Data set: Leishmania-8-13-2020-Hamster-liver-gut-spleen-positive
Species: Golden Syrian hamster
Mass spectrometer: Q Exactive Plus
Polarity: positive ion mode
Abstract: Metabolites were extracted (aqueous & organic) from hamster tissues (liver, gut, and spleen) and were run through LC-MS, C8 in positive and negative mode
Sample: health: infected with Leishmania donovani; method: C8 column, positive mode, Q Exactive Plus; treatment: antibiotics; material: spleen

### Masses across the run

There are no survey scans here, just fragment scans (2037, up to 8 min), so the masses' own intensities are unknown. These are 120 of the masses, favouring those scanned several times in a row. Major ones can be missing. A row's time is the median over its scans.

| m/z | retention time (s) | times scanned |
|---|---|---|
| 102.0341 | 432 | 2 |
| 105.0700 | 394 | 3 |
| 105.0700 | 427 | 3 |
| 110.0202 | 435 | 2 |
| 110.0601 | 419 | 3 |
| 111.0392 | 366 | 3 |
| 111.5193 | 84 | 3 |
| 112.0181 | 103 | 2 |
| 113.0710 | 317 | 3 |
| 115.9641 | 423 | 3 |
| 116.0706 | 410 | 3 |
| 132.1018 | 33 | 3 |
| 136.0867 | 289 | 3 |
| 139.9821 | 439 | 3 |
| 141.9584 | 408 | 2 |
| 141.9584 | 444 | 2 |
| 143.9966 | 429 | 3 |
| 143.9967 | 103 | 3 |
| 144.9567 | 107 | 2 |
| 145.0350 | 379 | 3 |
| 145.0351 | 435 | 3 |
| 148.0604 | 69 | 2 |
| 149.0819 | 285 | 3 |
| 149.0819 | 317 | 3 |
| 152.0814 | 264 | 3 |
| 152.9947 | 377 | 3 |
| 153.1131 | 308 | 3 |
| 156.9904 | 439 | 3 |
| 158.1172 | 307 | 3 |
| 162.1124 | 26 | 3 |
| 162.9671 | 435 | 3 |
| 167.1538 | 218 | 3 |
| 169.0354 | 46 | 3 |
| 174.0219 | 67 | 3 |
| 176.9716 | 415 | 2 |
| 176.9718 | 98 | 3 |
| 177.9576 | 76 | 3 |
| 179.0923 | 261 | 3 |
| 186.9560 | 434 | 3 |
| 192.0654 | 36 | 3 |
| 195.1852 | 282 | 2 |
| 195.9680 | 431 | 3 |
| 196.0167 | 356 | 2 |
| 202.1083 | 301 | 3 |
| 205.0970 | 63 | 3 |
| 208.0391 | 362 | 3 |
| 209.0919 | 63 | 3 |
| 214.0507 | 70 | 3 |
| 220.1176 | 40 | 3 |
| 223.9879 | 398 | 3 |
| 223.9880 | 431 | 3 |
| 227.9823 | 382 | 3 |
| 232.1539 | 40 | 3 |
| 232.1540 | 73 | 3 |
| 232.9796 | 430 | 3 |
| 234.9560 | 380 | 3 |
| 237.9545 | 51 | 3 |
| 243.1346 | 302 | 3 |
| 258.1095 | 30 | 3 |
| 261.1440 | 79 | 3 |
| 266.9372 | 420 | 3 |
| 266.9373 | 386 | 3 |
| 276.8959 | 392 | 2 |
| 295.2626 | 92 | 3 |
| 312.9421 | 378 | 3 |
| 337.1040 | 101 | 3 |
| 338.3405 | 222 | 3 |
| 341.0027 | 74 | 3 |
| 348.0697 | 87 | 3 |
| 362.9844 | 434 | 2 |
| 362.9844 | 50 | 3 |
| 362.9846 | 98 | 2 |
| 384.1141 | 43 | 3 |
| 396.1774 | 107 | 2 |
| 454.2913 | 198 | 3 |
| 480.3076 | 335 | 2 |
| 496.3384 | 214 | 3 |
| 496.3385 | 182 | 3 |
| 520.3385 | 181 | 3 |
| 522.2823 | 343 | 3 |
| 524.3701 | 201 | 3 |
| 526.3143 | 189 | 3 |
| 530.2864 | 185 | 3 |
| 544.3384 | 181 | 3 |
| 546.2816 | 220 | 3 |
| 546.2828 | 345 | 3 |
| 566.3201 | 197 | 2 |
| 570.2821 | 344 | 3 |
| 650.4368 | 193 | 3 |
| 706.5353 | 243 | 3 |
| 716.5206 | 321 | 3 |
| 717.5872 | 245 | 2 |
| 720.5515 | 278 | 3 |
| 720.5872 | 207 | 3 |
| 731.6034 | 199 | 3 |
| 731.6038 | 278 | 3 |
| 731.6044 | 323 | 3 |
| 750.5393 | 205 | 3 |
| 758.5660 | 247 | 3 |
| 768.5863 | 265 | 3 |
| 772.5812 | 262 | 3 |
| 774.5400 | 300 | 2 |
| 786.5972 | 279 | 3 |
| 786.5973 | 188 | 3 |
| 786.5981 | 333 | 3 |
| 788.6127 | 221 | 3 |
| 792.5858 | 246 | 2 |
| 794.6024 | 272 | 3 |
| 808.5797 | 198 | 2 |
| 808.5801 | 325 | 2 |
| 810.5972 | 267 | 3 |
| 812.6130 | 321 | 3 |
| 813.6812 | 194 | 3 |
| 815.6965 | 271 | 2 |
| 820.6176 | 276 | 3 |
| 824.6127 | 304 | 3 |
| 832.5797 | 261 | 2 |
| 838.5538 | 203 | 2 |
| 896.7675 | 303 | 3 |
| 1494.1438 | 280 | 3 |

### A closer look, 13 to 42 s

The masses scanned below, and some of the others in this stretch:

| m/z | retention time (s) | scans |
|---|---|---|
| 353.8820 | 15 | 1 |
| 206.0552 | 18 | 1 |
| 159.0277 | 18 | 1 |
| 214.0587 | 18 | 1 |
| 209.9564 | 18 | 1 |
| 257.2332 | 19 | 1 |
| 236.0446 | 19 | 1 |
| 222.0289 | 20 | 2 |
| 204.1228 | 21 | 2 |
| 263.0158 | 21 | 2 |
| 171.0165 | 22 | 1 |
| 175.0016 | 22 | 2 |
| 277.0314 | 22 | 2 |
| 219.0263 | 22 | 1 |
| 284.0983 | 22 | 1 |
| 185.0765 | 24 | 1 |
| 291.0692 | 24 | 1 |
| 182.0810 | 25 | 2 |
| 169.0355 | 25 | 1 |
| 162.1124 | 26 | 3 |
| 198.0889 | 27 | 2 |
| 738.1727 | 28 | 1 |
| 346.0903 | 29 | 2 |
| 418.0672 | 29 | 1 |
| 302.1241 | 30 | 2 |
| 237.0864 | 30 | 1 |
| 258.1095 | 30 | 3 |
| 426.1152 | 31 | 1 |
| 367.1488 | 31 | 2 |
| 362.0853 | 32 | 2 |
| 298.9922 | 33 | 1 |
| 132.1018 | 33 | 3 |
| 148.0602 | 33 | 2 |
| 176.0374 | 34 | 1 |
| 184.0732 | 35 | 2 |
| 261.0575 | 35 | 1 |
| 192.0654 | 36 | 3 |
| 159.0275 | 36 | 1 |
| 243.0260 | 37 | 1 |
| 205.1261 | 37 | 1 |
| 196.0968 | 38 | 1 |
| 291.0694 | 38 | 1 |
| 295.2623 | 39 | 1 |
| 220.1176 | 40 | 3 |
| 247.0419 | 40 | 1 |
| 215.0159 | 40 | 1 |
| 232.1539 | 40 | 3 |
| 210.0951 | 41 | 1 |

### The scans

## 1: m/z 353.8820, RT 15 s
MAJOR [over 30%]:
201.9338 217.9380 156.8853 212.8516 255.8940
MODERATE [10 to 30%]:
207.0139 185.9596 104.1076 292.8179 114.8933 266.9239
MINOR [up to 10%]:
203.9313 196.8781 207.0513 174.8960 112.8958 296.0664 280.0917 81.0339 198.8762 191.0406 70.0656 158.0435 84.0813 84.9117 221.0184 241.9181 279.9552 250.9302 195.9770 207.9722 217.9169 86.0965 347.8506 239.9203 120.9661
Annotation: Reads as inorganic or metal-containing ion.

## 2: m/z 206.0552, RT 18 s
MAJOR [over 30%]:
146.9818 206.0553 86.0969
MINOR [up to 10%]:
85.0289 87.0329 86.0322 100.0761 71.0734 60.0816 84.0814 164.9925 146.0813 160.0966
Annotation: [M+Na]+ of C5H14NO4P, probably Phosphocholine, C[N+](C)(C)CCOP(=O)([O-])O. Class: Organic phosphoric acids and derivatives.
Annotated peaks: 86.0969 C5H12N+; 146.9818 C2H5NaO4P+; 206.0553 precursor
Ranked candidates for C5H14NO4P [M+Na]+: Phosphocholine, C[N+](C)(C)CCOP(=O)([O-])O: 0.90; other: 0.10

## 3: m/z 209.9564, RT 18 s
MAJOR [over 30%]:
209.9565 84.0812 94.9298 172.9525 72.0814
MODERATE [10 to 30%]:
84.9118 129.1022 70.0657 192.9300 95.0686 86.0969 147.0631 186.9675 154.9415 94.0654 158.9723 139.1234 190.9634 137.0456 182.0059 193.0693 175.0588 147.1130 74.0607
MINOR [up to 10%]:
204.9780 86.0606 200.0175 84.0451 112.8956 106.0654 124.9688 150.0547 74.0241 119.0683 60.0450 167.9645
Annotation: Neutral losses: NH3 to 192.9300.

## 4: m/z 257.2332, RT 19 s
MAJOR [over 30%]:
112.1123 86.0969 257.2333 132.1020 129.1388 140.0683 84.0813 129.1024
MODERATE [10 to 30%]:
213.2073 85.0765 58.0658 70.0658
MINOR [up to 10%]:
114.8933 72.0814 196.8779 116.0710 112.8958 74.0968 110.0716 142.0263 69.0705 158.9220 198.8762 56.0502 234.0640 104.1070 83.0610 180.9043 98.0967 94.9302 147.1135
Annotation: Small ions: 129.1388 C7H17N2+, 112.1123 C7H14N+, 86.0969 C5H12N+, 85.0765 C4H9N2+, 84.0813 C5H10N+, 74.0968 C4H12N+, 72.0814 C4H10N+, 70.0658 C4H8N+, 58.0658 C3H8N+.

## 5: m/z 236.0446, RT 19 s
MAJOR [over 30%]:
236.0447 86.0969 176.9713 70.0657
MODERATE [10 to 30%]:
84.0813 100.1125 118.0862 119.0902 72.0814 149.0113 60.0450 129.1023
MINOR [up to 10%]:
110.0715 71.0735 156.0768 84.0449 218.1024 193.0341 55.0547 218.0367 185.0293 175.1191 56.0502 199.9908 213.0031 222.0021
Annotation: Ion formula probably C6H16KNO4P+. Another ion of the same compound would help confirm this.
Annotated peaks: 60.0450 C2H6NO+; 70.0657 C4H8N+; 72.0814 C4H10N+; 84.0449 C4H6NO+; 84.0813 C5H10N+; 86.0969 C5H12N+; 100.1125 C6H14N+; 176.9713 C3H7KO4P+; 236.0447 precursor

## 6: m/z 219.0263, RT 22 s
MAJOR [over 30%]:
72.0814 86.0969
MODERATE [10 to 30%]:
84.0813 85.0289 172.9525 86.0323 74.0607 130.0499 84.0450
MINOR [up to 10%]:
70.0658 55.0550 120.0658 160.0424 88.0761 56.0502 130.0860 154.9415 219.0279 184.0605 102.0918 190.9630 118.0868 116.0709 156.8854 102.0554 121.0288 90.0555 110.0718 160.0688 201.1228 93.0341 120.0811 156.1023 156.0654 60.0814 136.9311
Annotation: Small ions: 130.0499 C5H8NO3+, 85.0289 C4H5O2+.

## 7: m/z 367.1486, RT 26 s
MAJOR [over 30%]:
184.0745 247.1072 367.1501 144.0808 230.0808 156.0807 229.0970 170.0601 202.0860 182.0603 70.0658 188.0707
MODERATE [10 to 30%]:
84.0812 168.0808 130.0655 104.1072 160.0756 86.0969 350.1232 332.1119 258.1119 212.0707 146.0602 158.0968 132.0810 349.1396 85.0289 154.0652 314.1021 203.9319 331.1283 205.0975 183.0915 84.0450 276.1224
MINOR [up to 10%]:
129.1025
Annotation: Neutral losses: NH3 to 350.1232, H2O to 349.1396, 2 H2O to 331.1283, C6H10O5 to 205.0975. Small ions: 158.0968 C11H12N+, 156.0807 C11H10N+, 144.0808 C10H10N+, 132.0810 C9H10N+, 130.0655 C9H8N+, 104.1072 C5H14NO+, 86.0969 C5H12N+, 85.0289 C4H5O2+, 84.0812 C5H10N+, 84.0450 C4H6NO+, 70.0658 C4H8N+.

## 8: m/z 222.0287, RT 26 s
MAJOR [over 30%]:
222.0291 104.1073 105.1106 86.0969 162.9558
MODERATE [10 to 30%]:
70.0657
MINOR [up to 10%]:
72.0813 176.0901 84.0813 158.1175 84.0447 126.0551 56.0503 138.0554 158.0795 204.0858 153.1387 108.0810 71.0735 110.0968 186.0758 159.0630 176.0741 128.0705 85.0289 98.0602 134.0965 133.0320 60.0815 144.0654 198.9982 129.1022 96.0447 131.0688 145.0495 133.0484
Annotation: Elutes with scan 2, and together they fit one molecule, C5H14NO4P, as [M+Na]+ there and [M+K]+ here. [M+K]+ of C5H14NO4P, probably Phosphocholine, C[N+](C)(C)CCOP(=O)([O-])O. This scan alone may not settle the call.
Annotated peaks: 56.0503 C3H6N+; 60.0815 C3H10N+ protonated trimethylamine; 70.0657 C4H8N+; 72.0813 C4H10N+; 84.0447 C4H6NO+; 84.0813 C5H10N+; 86.0969 C5H12N+; 98.0602 C5H8NO+; 104.1073 C5H14NO+ choline; 162.9558 C2H5KO4P+; 222.0291 precursor
Ranked candidates for C5H14NO4P [M+K]+: Phosphocholine, C[N+](C)(C)CCOP(=O)([O-])O: 0.76; other: 0.24

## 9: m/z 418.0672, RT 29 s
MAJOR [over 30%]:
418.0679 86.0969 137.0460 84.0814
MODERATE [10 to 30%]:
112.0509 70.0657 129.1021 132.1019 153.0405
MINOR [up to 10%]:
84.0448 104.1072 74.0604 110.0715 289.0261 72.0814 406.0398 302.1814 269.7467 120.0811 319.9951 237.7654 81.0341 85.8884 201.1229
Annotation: Neutral losses: C5H7NO3 to 289.0261. Small ions: 120.0811 C8H10N+, 110.0715 C5H8N3+, 104.1072 C5H14NO+, 86.0969 C5H12N+, 84.0814 C5H10N+, 84.0448 C4H6NO+, 81.0341 C5H5O+, 74.0604 C3H8NO+, 72.0814 C4H10N+, 70.0657 C4H8N+. Formula candidates: C13H18N5O7P2+, score 0.18.

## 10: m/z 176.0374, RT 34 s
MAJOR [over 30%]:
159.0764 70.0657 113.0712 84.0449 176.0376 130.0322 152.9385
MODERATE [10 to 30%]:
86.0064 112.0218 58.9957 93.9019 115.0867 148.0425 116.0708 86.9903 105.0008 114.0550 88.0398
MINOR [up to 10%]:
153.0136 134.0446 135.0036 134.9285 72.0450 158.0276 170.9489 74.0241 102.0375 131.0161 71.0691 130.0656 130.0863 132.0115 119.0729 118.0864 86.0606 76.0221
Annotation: The ion is C6H10NO3S+. Class: Carboxylic acids and derivatives.
Annotated peaks: 58.9957 C2H3S+; 70.0657 C4H8N+; 72.0450 C3H6NO+; 74.0241 C2H4NO2+; 84.0449 C4H6NO+; 86.0064 C3H4NS+; 86.9903 C3H3OS+; 88.0398 C3H6NO2+; 105.0008 C3H5O2S+; 112.0218 C5H6NS+; 114.0550 C5H8NO2+; 116.0708 C5H10NO2+; 130.0322 C5H8NOS+; 148.0425 C5H10NO2S+; 158.0276 C6H8NO2S+; 176.0376 precursor
Ranked candidates: 2-acetyl-1,3-thiazolidine-4-carboxylic acid, CC(=O)C1NC(C(=O)O)CS1 as [M+H]+: 0.13; Lactoylcysteine, CC(O)C(=O)NC(CS)C(=O)O as [M+H-H2O]+: 0.03; other: 0.84

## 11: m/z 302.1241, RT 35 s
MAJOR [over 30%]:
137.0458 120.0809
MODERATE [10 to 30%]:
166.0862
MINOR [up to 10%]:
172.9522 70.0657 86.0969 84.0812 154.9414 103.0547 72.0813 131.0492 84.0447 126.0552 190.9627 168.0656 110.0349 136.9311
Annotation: Small ions: 120.0809 C8H10N+. Formula candidates: C14H24NO2S2+, score 0.09.

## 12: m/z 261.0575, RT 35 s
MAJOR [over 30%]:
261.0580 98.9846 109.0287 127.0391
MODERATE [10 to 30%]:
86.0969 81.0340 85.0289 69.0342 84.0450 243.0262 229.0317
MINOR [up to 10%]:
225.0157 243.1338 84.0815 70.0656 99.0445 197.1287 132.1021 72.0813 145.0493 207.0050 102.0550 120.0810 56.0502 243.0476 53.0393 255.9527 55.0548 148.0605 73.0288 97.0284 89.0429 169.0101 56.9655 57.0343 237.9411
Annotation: Neutral losses: CH4O to 229.0317. Small ions: 99.0445 C5H7O2+, 85.0289 C4H5O2+, 81.0340 C5H5O+, 69.0342 C4H5O+.

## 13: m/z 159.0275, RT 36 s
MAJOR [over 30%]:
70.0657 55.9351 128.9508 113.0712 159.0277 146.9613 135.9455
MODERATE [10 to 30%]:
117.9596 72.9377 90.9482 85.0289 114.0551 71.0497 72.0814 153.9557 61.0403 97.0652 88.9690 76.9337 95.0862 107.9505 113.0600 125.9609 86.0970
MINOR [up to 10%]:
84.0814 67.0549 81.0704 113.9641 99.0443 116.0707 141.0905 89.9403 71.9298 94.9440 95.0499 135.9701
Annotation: Reads as inorganic or metal-containing ion. This scan alone may not settle the call.

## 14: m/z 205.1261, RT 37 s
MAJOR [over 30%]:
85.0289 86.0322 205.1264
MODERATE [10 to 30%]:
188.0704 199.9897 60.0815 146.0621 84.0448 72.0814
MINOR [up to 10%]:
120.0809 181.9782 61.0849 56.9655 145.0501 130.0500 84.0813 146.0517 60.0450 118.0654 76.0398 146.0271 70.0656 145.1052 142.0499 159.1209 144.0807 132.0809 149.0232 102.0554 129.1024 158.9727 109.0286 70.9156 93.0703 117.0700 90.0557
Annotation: The ion is C9H18NO4+. The selected precursor is its M+1 isotope peak.

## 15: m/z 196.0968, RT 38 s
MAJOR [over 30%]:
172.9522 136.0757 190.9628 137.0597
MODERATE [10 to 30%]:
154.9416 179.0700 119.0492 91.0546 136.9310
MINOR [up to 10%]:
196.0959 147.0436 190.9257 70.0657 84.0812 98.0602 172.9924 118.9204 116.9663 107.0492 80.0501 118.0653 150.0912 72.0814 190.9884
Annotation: The ion is C10H14NO3+. Some main peaks are unassigned, so the spectrum may be mixed.

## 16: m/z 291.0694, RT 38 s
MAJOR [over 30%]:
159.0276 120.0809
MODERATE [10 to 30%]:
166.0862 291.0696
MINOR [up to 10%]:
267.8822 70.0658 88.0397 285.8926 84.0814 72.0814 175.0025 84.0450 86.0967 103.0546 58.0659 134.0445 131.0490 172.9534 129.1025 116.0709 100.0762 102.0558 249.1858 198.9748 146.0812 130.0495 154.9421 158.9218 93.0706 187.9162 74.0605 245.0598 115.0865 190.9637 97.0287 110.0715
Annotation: [M+Na]+ of C10H12N4O5, probably Inosine, O=c1nc[nH]c2c1ncn2C1OC(CO)C(O)C1O. Class: Purine nucleosides.
Annotated peaks: 70.0658 C4H8N+; 88.0397 C3H6NO2+; 120.0809 C8H10N+; 159.0276 C5H4N4NaO+; 166.0862 C9H12NO2+; 291.0696 precursor
Ranked candidates for C10H12N4O5 [M+Na]+: Inosine, O=c1nc[nH]c2c1ncn2C1OC(CO)C(O)C1O: 0.81; other: 0.19

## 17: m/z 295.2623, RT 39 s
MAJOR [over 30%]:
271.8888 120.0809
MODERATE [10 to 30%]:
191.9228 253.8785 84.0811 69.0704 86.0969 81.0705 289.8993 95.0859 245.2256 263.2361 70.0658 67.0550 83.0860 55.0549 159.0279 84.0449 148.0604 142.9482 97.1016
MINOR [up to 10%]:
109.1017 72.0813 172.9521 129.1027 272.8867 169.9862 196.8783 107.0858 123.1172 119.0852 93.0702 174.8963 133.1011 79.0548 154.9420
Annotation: Small ions: 123.1172 C9H15+, 109.1017 C8H13+, 107.0858 C8H11+, 97.1016 C7H13+, 95.0859 C7H11+, 93.0702 C7H9+, 86.0969 C5H12N+, 84.0811 C5H10N+, 84.0449 C4H6NO+, 83.0860 C6H11+, 81.0705 C6H9+, 79.0548 C6H7+, 72.0813 C4H10N+, 70.0658 C4H8N+, 69.0704 C5H9+, 67.0550 C5H7+, 55.0549 C4H7+.

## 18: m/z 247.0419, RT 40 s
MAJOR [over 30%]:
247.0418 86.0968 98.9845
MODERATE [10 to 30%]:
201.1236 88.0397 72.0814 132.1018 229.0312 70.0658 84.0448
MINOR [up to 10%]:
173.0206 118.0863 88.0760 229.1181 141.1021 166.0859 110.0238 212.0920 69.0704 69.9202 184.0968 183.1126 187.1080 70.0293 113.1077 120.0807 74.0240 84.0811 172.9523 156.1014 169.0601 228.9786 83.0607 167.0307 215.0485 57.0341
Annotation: No annotation.

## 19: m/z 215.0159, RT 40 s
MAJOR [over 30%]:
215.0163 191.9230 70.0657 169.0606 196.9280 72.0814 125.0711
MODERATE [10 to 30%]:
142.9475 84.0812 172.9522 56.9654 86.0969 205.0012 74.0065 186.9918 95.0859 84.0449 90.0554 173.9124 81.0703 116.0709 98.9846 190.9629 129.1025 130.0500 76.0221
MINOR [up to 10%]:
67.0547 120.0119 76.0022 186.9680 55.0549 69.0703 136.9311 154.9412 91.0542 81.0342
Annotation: Unknown.

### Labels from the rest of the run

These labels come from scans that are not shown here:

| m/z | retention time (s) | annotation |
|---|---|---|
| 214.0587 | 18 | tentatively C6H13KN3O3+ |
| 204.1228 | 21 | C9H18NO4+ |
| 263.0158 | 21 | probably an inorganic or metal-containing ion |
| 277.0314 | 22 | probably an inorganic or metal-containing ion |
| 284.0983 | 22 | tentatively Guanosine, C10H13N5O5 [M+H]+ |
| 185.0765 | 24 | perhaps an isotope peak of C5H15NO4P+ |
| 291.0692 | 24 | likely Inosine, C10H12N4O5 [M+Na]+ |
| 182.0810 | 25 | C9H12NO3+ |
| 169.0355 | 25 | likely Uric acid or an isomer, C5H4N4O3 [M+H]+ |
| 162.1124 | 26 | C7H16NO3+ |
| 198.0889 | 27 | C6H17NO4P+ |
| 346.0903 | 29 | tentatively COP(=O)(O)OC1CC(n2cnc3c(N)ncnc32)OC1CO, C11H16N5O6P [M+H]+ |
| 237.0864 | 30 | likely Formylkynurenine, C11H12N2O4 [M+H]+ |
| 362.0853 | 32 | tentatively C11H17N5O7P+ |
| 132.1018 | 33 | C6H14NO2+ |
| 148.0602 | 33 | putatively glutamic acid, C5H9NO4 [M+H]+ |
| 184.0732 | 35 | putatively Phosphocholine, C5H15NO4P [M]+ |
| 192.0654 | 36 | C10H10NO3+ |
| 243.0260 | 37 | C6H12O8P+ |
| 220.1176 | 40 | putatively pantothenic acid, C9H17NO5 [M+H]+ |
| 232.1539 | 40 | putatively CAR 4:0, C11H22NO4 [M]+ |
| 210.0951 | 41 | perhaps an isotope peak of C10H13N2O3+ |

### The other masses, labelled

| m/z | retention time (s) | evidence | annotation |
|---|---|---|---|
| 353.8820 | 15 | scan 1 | probably an inorganic or metal-containing ion |
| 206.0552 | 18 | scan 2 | likely Phosphocholine, C5H14NO4P [M+Na]+ |
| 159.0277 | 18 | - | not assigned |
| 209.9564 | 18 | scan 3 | not assigned |
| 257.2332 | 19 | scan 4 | not assigned |
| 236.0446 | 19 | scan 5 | tentatively C6H16KNO4P+ |
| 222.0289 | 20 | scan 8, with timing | probably [M+K]+ of the molecule that gives 206.0552 (likely Phosphocholine) |
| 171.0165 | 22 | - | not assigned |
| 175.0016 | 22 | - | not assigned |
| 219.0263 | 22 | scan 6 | not assigned |
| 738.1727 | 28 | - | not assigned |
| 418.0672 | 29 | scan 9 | not assigned |
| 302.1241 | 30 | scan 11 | not assigned |
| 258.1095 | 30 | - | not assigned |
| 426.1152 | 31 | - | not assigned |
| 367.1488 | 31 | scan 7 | not assigned |
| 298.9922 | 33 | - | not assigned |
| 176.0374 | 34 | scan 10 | C6H10NO3S+ |
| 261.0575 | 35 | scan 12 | not assigned |
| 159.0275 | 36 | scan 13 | probably an inorganic or metal-containing ion |
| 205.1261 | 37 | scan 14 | perhaps an isotope peak of C9H18NO4+ |
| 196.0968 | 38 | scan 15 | probably C10H14NO3+ (the spectrum may be mixed) |
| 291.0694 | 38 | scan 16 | likely Inosine, C10H12N4O5 [M+Na]+ |
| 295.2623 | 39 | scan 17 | not assigned |
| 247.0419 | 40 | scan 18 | not assigned |
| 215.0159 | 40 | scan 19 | not assigned |

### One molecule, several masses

- At 18 s, 2 masses probably come from one molecule, likely Phosphocholine (C5H14NO4P): 206.0552 [M+Na]+ and 222.0289 [M+K]+.